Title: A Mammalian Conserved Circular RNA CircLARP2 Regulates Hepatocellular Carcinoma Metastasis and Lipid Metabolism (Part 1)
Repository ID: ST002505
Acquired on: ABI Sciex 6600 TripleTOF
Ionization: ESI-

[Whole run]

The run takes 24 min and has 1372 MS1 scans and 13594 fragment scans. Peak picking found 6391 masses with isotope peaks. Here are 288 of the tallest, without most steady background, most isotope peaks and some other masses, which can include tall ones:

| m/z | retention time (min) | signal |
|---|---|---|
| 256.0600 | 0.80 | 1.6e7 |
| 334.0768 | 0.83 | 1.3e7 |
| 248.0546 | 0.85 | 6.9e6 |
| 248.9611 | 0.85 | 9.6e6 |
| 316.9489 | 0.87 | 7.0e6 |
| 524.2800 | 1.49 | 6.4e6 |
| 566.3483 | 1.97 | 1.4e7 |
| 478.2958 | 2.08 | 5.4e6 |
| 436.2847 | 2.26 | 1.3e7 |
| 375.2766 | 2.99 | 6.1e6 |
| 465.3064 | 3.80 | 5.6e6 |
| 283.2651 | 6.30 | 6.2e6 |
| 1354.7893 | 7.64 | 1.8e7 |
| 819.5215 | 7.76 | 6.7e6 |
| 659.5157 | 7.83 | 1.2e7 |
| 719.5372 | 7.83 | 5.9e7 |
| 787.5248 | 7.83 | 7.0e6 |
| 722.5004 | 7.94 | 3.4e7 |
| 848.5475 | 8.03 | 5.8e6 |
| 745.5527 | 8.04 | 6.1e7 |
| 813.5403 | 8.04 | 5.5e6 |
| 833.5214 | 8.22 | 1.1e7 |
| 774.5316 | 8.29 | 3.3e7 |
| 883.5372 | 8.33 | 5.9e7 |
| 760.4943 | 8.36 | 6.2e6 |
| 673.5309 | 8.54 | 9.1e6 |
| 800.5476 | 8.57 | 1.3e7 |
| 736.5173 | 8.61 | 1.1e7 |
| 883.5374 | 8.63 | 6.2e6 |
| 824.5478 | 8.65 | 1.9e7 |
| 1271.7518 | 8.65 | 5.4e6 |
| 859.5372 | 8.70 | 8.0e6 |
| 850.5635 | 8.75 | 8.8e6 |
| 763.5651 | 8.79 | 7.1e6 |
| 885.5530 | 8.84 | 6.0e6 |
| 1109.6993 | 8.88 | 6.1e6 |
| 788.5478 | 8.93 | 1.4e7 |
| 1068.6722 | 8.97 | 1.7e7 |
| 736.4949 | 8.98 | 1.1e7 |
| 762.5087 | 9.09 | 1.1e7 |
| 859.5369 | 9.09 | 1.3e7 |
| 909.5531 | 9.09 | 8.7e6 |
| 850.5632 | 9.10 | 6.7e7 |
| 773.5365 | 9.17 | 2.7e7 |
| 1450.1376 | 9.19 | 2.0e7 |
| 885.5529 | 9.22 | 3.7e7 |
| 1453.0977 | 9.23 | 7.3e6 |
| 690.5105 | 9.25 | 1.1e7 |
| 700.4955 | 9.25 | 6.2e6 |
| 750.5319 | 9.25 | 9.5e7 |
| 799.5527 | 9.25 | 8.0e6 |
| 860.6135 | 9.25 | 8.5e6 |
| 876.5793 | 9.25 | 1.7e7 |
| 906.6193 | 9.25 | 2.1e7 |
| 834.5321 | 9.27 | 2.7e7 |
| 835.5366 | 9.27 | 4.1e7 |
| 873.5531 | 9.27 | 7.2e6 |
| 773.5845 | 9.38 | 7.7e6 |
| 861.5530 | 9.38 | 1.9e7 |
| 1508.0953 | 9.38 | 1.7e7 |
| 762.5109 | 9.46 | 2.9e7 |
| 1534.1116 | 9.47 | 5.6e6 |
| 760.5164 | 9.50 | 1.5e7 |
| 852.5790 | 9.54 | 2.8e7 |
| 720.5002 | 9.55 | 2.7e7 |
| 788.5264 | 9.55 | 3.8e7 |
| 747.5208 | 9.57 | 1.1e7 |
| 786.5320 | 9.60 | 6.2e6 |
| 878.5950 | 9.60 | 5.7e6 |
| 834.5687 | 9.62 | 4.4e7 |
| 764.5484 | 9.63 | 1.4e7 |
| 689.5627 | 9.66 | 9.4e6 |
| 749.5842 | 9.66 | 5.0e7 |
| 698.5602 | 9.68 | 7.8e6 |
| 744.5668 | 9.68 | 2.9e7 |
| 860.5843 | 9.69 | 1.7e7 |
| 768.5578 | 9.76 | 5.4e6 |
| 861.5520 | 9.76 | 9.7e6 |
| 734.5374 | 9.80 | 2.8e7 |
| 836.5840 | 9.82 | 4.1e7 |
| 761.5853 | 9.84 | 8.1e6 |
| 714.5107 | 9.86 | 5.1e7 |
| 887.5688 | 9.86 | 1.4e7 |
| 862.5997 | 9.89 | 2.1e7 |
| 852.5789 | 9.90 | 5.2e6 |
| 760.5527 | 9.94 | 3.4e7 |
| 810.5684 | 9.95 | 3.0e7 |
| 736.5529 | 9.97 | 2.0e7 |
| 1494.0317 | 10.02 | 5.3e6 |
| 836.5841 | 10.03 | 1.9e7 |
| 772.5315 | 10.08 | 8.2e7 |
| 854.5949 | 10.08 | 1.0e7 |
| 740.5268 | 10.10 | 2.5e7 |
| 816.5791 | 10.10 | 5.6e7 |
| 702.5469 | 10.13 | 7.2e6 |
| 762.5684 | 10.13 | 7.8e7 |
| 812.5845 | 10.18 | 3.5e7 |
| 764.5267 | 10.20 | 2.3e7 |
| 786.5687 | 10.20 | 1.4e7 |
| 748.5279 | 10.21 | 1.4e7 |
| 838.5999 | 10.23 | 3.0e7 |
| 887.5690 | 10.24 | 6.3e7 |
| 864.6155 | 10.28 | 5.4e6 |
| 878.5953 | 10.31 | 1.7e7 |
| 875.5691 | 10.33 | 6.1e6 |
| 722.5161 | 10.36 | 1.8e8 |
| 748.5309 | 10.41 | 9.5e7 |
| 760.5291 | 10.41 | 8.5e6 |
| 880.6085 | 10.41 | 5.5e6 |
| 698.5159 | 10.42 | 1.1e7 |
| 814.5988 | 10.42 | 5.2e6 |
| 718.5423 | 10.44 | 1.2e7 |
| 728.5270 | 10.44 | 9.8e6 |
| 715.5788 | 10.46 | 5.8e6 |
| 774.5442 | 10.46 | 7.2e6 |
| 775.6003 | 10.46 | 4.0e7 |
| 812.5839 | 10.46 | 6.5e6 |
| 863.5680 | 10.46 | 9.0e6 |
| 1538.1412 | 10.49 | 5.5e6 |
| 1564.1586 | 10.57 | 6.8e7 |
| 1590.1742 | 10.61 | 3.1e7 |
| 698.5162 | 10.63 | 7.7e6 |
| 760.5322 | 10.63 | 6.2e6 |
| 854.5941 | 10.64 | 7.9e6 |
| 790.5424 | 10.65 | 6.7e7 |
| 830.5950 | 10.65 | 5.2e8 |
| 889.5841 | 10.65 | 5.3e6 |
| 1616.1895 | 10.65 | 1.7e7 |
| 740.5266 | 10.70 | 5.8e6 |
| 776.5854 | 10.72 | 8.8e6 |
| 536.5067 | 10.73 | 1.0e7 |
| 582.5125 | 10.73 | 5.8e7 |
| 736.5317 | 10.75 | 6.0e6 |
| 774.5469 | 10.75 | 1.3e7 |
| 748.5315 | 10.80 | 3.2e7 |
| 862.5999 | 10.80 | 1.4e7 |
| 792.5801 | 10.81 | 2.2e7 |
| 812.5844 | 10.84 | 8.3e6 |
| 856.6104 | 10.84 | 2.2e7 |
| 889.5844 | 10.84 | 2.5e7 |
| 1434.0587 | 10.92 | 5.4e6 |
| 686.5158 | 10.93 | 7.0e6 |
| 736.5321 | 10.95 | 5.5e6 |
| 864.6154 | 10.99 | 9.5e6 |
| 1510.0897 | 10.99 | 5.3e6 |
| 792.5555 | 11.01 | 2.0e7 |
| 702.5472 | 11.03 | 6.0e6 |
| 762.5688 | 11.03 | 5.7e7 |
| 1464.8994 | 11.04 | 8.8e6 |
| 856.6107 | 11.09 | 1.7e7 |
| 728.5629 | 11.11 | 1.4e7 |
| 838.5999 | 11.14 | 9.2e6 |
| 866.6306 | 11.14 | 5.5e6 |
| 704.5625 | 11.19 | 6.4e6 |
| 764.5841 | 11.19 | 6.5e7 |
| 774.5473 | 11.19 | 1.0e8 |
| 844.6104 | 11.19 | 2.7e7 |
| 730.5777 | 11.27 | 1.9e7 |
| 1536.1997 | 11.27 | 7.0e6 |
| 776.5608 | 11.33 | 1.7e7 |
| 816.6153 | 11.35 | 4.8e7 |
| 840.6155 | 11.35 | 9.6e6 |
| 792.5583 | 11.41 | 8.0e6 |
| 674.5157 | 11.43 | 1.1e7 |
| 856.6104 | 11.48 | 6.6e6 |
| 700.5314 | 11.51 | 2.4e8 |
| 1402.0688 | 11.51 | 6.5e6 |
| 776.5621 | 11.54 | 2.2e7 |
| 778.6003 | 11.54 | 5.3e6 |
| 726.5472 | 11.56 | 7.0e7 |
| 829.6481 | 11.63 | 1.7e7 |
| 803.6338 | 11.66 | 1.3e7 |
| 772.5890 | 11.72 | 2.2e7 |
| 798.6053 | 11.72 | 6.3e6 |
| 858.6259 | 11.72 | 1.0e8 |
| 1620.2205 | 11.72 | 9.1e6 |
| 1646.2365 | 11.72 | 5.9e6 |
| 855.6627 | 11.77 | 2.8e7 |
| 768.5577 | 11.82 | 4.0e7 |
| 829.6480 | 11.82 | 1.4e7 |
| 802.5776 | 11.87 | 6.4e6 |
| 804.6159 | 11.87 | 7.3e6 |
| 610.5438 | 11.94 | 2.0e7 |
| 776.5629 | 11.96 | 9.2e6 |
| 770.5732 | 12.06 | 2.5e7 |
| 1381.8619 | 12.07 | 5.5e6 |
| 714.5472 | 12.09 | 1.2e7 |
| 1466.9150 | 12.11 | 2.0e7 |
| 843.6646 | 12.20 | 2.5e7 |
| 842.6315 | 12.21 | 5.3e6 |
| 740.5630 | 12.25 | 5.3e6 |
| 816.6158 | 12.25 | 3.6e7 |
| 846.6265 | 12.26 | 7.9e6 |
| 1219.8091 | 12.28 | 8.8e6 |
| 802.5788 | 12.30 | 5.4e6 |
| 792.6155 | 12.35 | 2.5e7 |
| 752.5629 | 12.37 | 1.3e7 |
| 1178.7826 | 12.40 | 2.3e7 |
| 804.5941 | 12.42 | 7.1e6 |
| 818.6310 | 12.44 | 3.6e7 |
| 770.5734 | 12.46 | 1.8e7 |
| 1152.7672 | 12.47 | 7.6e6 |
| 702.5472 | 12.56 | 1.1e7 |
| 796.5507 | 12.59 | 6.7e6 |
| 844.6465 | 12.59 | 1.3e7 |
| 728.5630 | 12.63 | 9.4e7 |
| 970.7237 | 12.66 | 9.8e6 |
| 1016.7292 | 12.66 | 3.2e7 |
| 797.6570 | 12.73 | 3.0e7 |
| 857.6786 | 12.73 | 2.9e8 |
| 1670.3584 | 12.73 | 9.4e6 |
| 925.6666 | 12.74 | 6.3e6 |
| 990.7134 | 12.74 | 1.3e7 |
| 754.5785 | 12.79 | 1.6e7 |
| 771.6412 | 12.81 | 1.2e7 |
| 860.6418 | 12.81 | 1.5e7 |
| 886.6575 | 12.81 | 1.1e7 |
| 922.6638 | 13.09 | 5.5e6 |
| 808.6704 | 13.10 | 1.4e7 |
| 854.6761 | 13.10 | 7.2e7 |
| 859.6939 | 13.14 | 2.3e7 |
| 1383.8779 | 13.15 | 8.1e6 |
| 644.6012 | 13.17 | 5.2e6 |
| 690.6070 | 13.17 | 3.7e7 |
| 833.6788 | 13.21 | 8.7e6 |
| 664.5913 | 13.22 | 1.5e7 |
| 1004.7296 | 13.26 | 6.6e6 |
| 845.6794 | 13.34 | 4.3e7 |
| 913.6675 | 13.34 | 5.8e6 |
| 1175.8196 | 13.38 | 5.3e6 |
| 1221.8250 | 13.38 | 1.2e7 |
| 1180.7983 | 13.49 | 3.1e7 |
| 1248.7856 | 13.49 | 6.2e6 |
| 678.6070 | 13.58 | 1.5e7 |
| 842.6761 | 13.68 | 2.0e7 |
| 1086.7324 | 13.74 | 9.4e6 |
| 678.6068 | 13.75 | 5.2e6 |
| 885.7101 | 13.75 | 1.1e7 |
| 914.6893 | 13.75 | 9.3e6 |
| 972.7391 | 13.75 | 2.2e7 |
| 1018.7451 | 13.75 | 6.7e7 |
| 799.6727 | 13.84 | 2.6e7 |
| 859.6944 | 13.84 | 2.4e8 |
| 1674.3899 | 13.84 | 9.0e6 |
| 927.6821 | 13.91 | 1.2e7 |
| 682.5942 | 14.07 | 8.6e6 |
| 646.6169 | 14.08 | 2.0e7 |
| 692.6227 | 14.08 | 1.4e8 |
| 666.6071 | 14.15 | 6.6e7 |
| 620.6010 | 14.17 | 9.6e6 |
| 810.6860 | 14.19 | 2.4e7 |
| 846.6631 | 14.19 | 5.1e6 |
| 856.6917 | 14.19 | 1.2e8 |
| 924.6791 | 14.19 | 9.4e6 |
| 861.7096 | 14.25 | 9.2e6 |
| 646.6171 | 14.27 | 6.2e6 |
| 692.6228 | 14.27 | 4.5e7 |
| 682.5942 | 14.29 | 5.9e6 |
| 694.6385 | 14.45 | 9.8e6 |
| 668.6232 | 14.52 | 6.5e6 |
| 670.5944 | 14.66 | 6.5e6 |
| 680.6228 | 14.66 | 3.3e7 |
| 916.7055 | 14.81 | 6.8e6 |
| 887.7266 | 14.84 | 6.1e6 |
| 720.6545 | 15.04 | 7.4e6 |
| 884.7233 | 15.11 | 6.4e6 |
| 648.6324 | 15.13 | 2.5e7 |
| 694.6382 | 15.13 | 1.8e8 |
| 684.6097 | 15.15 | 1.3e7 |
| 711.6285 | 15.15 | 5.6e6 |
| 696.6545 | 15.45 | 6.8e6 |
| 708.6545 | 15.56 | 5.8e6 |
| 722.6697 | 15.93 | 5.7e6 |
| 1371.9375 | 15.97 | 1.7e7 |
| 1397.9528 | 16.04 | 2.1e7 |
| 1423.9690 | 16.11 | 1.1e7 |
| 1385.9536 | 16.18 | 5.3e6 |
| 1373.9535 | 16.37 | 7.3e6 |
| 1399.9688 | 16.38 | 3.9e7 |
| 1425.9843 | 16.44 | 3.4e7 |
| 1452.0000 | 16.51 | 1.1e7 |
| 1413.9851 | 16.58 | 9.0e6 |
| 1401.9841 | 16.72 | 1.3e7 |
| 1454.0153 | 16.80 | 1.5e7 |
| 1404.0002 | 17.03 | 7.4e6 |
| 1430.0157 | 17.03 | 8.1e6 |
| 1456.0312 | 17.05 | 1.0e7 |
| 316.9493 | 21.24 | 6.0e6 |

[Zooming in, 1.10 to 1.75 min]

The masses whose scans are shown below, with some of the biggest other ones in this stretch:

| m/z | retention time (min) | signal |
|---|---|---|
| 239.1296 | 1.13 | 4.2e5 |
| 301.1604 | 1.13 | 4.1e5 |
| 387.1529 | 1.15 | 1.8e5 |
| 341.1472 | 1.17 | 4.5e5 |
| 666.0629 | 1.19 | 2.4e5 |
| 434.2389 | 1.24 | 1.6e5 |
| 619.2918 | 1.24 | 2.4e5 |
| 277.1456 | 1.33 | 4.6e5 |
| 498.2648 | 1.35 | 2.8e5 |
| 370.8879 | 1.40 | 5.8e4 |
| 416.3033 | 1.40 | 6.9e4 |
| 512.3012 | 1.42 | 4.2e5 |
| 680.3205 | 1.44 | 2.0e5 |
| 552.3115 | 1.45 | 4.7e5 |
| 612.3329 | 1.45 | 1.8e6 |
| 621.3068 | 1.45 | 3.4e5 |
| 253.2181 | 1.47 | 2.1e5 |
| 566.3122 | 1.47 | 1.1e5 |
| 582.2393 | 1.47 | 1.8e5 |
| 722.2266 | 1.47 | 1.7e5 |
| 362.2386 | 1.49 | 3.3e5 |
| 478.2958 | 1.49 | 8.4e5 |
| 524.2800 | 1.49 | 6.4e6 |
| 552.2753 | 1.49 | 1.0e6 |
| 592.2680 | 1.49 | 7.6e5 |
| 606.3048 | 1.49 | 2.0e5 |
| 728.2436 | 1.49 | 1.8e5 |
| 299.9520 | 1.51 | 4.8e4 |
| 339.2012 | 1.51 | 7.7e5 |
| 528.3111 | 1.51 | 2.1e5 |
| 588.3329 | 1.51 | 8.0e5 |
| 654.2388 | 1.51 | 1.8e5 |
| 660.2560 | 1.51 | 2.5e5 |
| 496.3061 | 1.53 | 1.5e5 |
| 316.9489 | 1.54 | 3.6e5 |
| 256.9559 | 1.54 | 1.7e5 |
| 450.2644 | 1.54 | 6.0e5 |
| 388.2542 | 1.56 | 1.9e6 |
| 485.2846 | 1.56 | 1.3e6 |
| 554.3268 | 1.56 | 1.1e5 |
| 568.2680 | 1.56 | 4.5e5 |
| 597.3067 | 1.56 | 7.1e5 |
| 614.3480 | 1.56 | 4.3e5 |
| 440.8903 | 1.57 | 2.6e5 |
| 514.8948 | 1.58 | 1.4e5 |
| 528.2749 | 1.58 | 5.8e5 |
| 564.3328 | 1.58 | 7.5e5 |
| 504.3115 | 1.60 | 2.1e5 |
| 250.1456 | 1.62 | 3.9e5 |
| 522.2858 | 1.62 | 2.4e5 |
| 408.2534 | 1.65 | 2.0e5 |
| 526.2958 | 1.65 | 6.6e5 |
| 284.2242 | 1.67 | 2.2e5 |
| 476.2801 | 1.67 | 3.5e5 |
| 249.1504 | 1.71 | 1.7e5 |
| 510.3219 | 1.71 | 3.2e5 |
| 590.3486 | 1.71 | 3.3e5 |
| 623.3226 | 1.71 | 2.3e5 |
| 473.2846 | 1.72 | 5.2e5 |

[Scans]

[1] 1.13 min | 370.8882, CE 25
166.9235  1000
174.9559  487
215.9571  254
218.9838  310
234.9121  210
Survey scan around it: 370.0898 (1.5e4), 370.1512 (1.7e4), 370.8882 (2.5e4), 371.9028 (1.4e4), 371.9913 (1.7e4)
Reads as inorganic or metal-containing ion. The spectrum may be mixed.

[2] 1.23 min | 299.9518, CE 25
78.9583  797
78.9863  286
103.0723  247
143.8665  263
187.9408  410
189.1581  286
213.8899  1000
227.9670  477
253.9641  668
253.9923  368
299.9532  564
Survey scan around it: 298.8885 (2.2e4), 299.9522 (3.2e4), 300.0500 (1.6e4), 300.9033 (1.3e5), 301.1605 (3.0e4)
Reads as inorganic or metal-containing ion.

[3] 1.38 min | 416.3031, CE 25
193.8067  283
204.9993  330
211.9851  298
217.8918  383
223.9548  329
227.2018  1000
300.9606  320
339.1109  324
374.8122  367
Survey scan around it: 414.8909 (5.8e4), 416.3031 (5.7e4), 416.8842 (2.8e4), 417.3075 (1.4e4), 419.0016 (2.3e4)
Ion formula probably C22H42NO6-. Some main peaks are unassigned, so the spectrum may be mixed.

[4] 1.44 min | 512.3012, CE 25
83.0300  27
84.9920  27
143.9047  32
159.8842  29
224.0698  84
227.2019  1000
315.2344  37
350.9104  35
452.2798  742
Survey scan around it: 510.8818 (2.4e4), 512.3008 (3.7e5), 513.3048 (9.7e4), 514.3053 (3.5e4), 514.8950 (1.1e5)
LPC 14:0, C22H46NO7P, [M+HCOO]-; lysophosphatidylcholine by its class-specific fragments.
Peaks:
- 224.0698 C7H15NO5P-
- 227.2019 C14H27O2-
- 452.2798 C21H43NO7P-

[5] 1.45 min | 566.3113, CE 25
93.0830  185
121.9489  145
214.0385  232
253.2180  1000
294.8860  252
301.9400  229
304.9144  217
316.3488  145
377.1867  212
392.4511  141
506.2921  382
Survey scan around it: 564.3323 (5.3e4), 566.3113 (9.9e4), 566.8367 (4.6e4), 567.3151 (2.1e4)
Ion formula probably C26H49NO10P-. This scan alone may not settle the call.

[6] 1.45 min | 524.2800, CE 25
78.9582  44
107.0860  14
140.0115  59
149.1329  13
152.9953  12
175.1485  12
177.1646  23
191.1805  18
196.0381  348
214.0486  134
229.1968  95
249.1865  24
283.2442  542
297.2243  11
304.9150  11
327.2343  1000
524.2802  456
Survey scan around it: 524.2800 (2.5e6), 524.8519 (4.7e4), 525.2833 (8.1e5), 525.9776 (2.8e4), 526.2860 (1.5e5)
LPE 22:6, C27H44NO7P, [M-H]-; lysophosphatidylethanolamine by its class-specific fragments. The chain is known only by its carbons and double bonds.
Peaks:
- 140.0115 C2H7NO4P-
- 196.0381 C5H11NO5P-
- 214.0486 C5H13NO6P-
- 229.1968 C17H25-
- 283.2442 C21H31-
- 327.2343 C22H31O2-
- 524.2802 precursor

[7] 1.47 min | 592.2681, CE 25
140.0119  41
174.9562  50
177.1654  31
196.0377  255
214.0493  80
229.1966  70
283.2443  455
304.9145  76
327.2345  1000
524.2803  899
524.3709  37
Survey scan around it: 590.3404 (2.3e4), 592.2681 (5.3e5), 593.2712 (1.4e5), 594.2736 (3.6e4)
Elutes with scan 6, and the two masses fit one molecule, C27H44NO7P, as [M-H]- there and [M-H+HCOONa]- here. Tentatively the lipid LPE 22:6 (C27H44NO7P, [M-H+HCOONa]-). This ion alone may not settle the call.
Peaks:
- 229.1966 C17H25-
- 283.2443 C21H31-
- 327.2345 C22H31O2-
- 524.2803 C27H43NO7P-

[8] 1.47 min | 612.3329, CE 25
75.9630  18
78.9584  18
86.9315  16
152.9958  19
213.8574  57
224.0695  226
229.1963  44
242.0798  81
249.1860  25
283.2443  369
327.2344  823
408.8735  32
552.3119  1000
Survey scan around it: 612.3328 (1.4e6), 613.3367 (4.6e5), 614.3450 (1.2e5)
lysophosphatidylcholine; LPC 22:6; C30H50NO7P; [M+HCOO]-.
Peaks:
- 224.0695 C7H15NO5P-
- 229.1963 C17H25-
- 242.0798 C7H17NO6P-
- 283.2443 C21H31-
- 327.2344 C22H31O2-
- 552.3119 C29H47NO7P-

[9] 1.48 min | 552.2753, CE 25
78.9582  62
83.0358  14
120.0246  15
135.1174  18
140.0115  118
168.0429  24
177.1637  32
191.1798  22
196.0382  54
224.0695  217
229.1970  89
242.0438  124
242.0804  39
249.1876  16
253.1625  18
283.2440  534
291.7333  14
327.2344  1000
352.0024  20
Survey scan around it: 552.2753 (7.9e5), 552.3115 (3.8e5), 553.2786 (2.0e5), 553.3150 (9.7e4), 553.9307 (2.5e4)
Formula only (level 4): ion C28H43NO8P-; adduct uncertain.
Peaks:
- 140.0115 C2H7NO4P-
- 196.0382 C5H11NO5P-
- 224.0695 C7H15NO5P-
- 229.1970 C17H25-
- 242.0438 C6H13NO7P-
- 283.2440 C21H31-
- 327.2344 C22H31O2-

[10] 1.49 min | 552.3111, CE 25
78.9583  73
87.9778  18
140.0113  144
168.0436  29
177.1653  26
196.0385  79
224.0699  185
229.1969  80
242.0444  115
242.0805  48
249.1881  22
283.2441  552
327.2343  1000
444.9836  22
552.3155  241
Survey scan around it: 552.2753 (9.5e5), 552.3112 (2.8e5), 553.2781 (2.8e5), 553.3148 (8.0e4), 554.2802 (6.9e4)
Elutes with scan 8, which has this ion among its fragments, so it may be a piece formed before the scan. From this scan alone: Tentatively the lipid LPE 24:6 (C29H48NO7P, [M-H]-). The spectrum may be mixed.
Peaks:
- 140.0113 C2H7NO4P-
- 196.0385 C5H11NO5P-
- 224.0699 C7H15NO5P-
- 229.1969 C17H25-
- 242.0444 C6H13NO7P-
- 242.0805 C7H17NO6P-
- 283.2441 C21H31-
- 327.2343 C22H31O2-
- 552.3155 precursor

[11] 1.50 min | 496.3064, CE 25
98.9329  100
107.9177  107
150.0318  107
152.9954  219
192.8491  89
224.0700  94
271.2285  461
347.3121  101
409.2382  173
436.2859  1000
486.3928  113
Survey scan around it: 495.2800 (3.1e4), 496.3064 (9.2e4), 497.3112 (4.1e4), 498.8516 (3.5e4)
Tentatively the lipid LPC O-14:1 (C22H46NO6P, [M+HCOO]-).
Peaks:
- 150.0318 C8H6O3-•
- 152.9954 C3H6O5P-
- 224.0700 C7H15NO5P-
- 271.2285 C16H31O3-
- 409.2382 C19H38O7P-
- 436.2859 C21H43NO6P-

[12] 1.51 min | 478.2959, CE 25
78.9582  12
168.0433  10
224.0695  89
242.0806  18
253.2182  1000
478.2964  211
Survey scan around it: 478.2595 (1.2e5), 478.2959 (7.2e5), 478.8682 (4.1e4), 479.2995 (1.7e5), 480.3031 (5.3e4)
Composition C23H45NO7P-; not identified further.
Peaks:
- 224.0695 C7H15NO5P-
- 253.2182 C16H29O2-
- 478.2964 precursor

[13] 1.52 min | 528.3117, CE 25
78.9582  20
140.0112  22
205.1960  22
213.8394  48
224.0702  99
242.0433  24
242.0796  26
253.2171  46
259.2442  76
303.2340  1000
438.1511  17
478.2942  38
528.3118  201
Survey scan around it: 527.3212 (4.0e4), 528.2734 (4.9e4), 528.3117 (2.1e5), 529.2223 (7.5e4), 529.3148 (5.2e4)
C27H47NO7P-; most likely C27H48NO7P as [M-H]-. No structure assigned.
Peaks:
- 224.0702 C7H15NO5P-
- 259.2442 C19H31-
- 303.2340 C20H31O2-
- 528.3118 precursor

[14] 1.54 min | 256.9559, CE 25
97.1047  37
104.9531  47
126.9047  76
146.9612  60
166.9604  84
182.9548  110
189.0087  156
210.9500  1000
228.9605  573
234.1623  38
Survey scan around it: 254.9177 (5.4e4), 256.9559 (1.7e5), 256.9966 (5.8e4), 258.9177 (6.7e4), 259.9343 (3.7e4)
Reads as inorganic or metal-containing ion.

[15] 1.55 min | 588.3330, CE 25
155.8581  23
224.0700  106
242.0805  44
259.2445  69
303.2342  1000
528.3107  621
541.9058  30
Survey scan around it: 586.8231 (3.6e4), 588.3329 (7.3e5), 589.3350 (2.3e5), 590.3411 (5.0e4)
Level 3: LPC 20:4 | C28H50NO7P | [M+HCOO]-. The chain is known only by its carbons and double bonds.
Peaks:
- 224.0700 C7H15NO5P-
- 242.0805 C7H17NO6P-
- 259.2445 C19H31-
- 303.2342 C20H31O2-
- 528.3107 C27H47NO7P-

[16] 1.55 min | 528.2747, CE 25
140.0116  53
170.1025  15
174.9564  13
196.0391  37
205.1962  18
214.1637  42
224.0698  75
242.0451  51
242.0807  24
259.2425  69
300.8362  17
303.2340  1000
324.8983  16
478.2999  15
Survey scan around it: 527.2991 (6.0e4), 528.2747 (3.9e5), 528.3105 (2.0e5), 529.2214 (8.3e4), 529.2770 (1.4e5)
C26H43NO8P-; most likely C26H44NO8P as [M-H]-. No structure assigned.
Ranked candidates for C26H44NO8P [M-H]-:
- CCCCCC=CCC=CCC=CCC=CCCCC(=O)OC(COC=O)COP(=O)(O)OCCN (in silico) 0.12
- CCCCCC=CCC=CCC=CCC=CCCCC(=O)OCC(COP(=O)(O)OCCN)OC=O (in silico) 0.06
- not listed 0.82
Peaks:
- 140.0116 C2H7NO4P-
- 224.0698 C7H15NO5P-
- 242.0451 C6H13NO7P-
- 303.2340 C20H31O2-

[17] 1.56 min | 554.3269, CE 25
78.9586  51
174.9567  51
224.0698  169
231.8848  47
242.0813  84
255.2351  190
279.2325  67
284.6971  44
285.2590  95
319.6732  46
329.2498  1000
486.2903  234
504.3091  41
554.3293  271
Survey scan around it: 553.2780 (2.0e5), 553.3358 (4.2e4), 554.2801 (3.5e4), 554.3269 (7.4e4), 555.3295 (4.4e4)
C29H49NO7P-; most likely C29H50NO7P as [M-H]-. No structure assigned.
Ranked candidates for C29H50NO7P [M-H]-:
- CCCCCC=CCC=CCC=CCC=CCC=CCCC(=O)OCC(O)COP(=O)(O)OCCN(C)C (in silico) 0.19
- not listed 0.81
Peaks:
- 78.9586 O3P-
- 224.0698 C7H15NO5P-
- 242.0813 C7H17NO6P-
- 285.2590 C21H33-
- 329.2498 C22H33O2-
- 554.3293 precursor

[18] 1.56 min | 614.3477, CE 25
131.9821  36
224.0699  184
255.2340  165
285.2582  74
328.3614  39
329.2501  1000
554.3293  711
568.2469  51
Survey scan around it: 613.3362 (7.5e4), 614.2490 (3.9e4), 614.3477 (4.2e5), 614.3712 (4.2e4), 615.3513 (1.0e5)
[M+HCOO]- of LPC 22:5, C30H52NO7P (rule-based lipid annotation). Double-bond position and branching are not determined.
Peaks:
- 224.0699 C7H15NO5P-
- 255.2340 C16H31O2-
- 329.2501 C22H33O2-

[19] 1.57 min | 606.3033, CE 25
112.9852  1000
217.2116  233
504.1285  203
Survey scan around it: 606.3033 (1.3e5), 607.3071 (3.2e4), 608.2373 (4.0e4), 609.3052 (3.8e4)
Ion formula probably C26H48F3NO9P-. This ion alone may not settle the call.

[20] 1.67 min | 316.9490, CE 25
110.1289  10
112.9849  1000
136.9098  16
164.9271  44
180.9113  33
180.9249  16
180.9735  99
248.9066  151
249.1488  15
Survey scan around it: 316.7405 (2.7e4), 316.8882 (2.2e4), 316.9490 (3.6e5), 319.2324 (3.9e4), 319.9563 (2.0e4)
Reads as inorganic or metal-containing ion.

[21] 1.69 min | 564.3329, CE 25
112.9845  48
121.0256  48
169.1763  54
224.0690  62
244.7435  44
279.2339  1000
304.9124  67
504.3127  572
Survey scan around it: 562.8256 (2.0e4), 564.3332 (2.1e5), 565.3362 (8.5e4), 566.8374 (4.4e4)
LPC 18:2, C26H50NO7P, [M+HCOO]-; lysophosphatidylcholine by its class-specific fragments.
Peaks:
- 224.0690 C7H15NO5P-
- 279.2339 C18H31O2-

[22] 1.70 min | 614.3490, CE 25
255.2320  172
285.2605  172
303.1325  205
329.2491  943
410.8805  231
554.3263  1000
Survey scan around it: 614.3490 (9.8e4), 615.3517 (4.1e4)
Lipid: LPC 22:5 (C30H52NO7P, [M+HCOO]-). Double-bond position and branching are not determined.
Peaks:
- 285.2605 C21H33-
- 329.2491 C22H33O2-
- 554.3263 C29H49NO7P-

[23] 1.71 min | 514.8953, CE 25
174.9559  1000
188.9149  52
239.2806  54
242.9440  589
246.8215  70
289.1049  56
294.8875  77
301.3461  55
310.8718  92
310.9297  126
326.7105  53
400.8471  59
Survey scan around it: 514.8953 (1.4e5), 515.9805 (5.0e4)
Reads as inorganic or metal-containing ion.

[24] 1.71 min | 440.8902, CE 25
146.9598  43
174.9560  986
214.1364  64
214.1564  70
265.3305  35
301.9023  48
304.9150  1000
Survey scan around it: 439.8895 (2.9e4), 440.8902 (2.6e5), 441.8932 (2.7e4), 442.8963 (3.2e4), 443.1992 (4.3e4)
Reads as inorganic or metal-containing ion.

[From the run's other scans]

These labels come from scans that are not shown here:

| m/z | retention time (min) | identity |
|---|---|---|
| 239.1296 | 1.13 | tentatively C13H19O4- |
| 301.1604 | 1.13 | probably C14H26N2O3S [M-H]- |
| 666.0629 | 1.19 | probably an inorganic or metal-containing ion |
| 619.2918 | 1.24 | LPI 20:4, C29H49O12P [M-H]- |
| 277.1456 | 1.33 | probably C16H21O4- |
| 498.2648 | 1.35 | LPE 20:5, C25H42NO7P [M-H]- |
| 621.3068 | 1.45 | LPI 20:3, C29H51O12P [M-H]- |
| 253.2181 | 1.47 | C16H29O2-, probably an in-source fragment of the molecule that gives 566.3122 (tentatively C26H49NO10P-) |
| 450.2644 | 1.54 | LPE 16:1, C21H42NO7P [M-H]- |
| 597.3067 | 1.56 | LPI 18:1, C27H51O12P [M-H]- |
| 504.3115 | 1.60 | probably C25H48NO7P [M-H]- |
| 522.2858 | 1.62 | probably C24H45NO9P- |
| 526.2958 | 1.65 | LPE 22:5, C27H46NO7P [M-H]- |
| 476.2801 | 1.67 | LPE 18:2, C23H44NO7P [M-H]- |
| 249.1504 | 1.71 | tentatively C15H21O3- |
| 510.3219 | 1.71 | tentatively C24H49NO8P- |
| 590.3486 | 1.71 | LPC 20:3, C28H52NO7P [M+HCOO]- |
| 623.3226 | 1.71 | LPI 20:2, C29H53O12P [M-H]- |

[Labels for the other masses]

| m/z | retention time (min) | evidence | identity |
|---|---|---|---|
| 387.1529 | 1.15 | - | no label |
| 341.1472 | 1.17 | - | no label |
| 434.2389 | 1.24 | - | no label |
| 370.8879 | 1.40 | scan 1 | probably an inorganic or metal-containing ion |
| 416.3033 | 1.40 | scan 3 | tentatively C22H42NO6- (the spectrum may be mixed) |
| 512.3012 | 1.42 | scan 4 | LPC 14:0, C22H46NO7P [M+HCOO]- |
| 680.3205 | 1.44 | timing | probably [M+HCOO+HCOONa]- of the molecule that gives 612.3329 (LPC 22:6) |
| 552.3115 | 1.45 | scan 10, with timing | tentatively LPE 24:6, C29H48NO7P [M-H]- (the spectrum may be mixed), though it may just be an in-source fragment of the molecule that gives 612.3329 (LPC 22:6) |
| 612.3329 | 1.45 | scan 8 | LPC 22:6, C30H50NO7P [M+HCOO]- |
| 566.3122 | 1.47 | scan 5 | tentatively C26H49NO10P- |
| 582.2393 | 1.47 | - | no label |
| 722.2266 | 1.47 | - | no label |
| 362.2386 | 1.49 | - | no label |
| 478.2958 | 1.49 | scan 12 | C23H45NO7P- |
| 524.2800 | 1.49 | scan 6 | LPE 22:6, C27H44NO7P [M-H]- |
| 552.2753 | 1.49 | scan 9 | C28H43NO8P- |
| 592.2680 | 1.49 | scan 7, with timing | probably [M-H+HCOONa]- of the molecule that gives 524.2800 (LPE 22:6) |
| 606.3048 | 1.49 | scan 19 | tentatively C26H48F3NO9P- |
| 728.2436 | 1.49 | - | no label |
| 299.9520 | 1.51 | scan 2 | probably an inorganic or metal-containing ion |
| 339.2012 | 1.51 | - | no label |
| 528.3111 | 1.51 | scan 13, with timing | C27H47NO7P-, probably an in-source fragment of the molecule that gives 588.3329 (LPC 20:4) |
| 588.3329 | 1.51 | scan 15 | LPC 20:4, C28H50NO7P [M+HCOO]- |
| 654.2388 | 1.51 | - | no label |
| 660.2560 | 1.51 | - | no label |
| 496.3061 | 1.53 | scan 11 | tentatively LPC O-14:1, C22H46NO6P [M+HCOO]- |
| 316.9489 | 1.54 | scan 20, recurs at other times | probably an inorganic or metal-containing ion (perhaps background, or a peak's tail) |
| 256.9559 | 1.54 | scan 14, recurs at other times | probably an inorganic or metal-containing ion (perhaps background, or a peak's tail) |
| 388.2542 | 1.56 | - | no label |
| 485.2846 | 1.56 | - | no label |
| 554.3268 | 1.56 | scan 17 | probably C29H50NO7P [M-H]- |
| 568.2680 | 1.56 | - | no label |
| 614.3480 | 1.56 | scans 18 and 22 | LPC 22:5, C30H52NO7P [M+HCOO]- |
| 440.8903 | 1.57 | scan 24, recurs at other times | probably an inorganic or metal-containing ion (perhaps background, or a peak's tail) |
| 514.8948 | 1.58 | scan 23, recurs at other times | probably an inorganic or metal-containing ion (perhaps background, or a peak's tail) |
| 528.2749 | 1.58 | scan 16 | probably C26H44NO8P [M-H]- |
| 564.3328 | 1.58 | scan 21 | LPC 18:2, C26H50NO7P [M+HCOO]- |
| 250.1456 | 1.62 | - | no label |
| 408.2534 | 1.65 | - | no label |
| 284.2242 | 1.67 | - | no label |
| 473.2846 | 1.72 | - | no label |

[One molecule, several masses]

- At 1.45 min, 2 masses probably come from one molecule, LPC 22:6 (C30H50NO7P): 612.3329 [M+HCOO]- and 680.3205 [M+HCOO+HCOONa]-.
- At 1.49 min, 2 masses probably come from one molecule, LPE 22:6 (C27H44NO7P): 524.2800 [M-H]- and 592.2680 [M-H+HCOONa]-.
- At 1.51 min, 2 masses probably come from one molecule, LPC 20:4 (C28H50NO7P): 588.3329 [M+HCOO]- and 528.3111 fragment.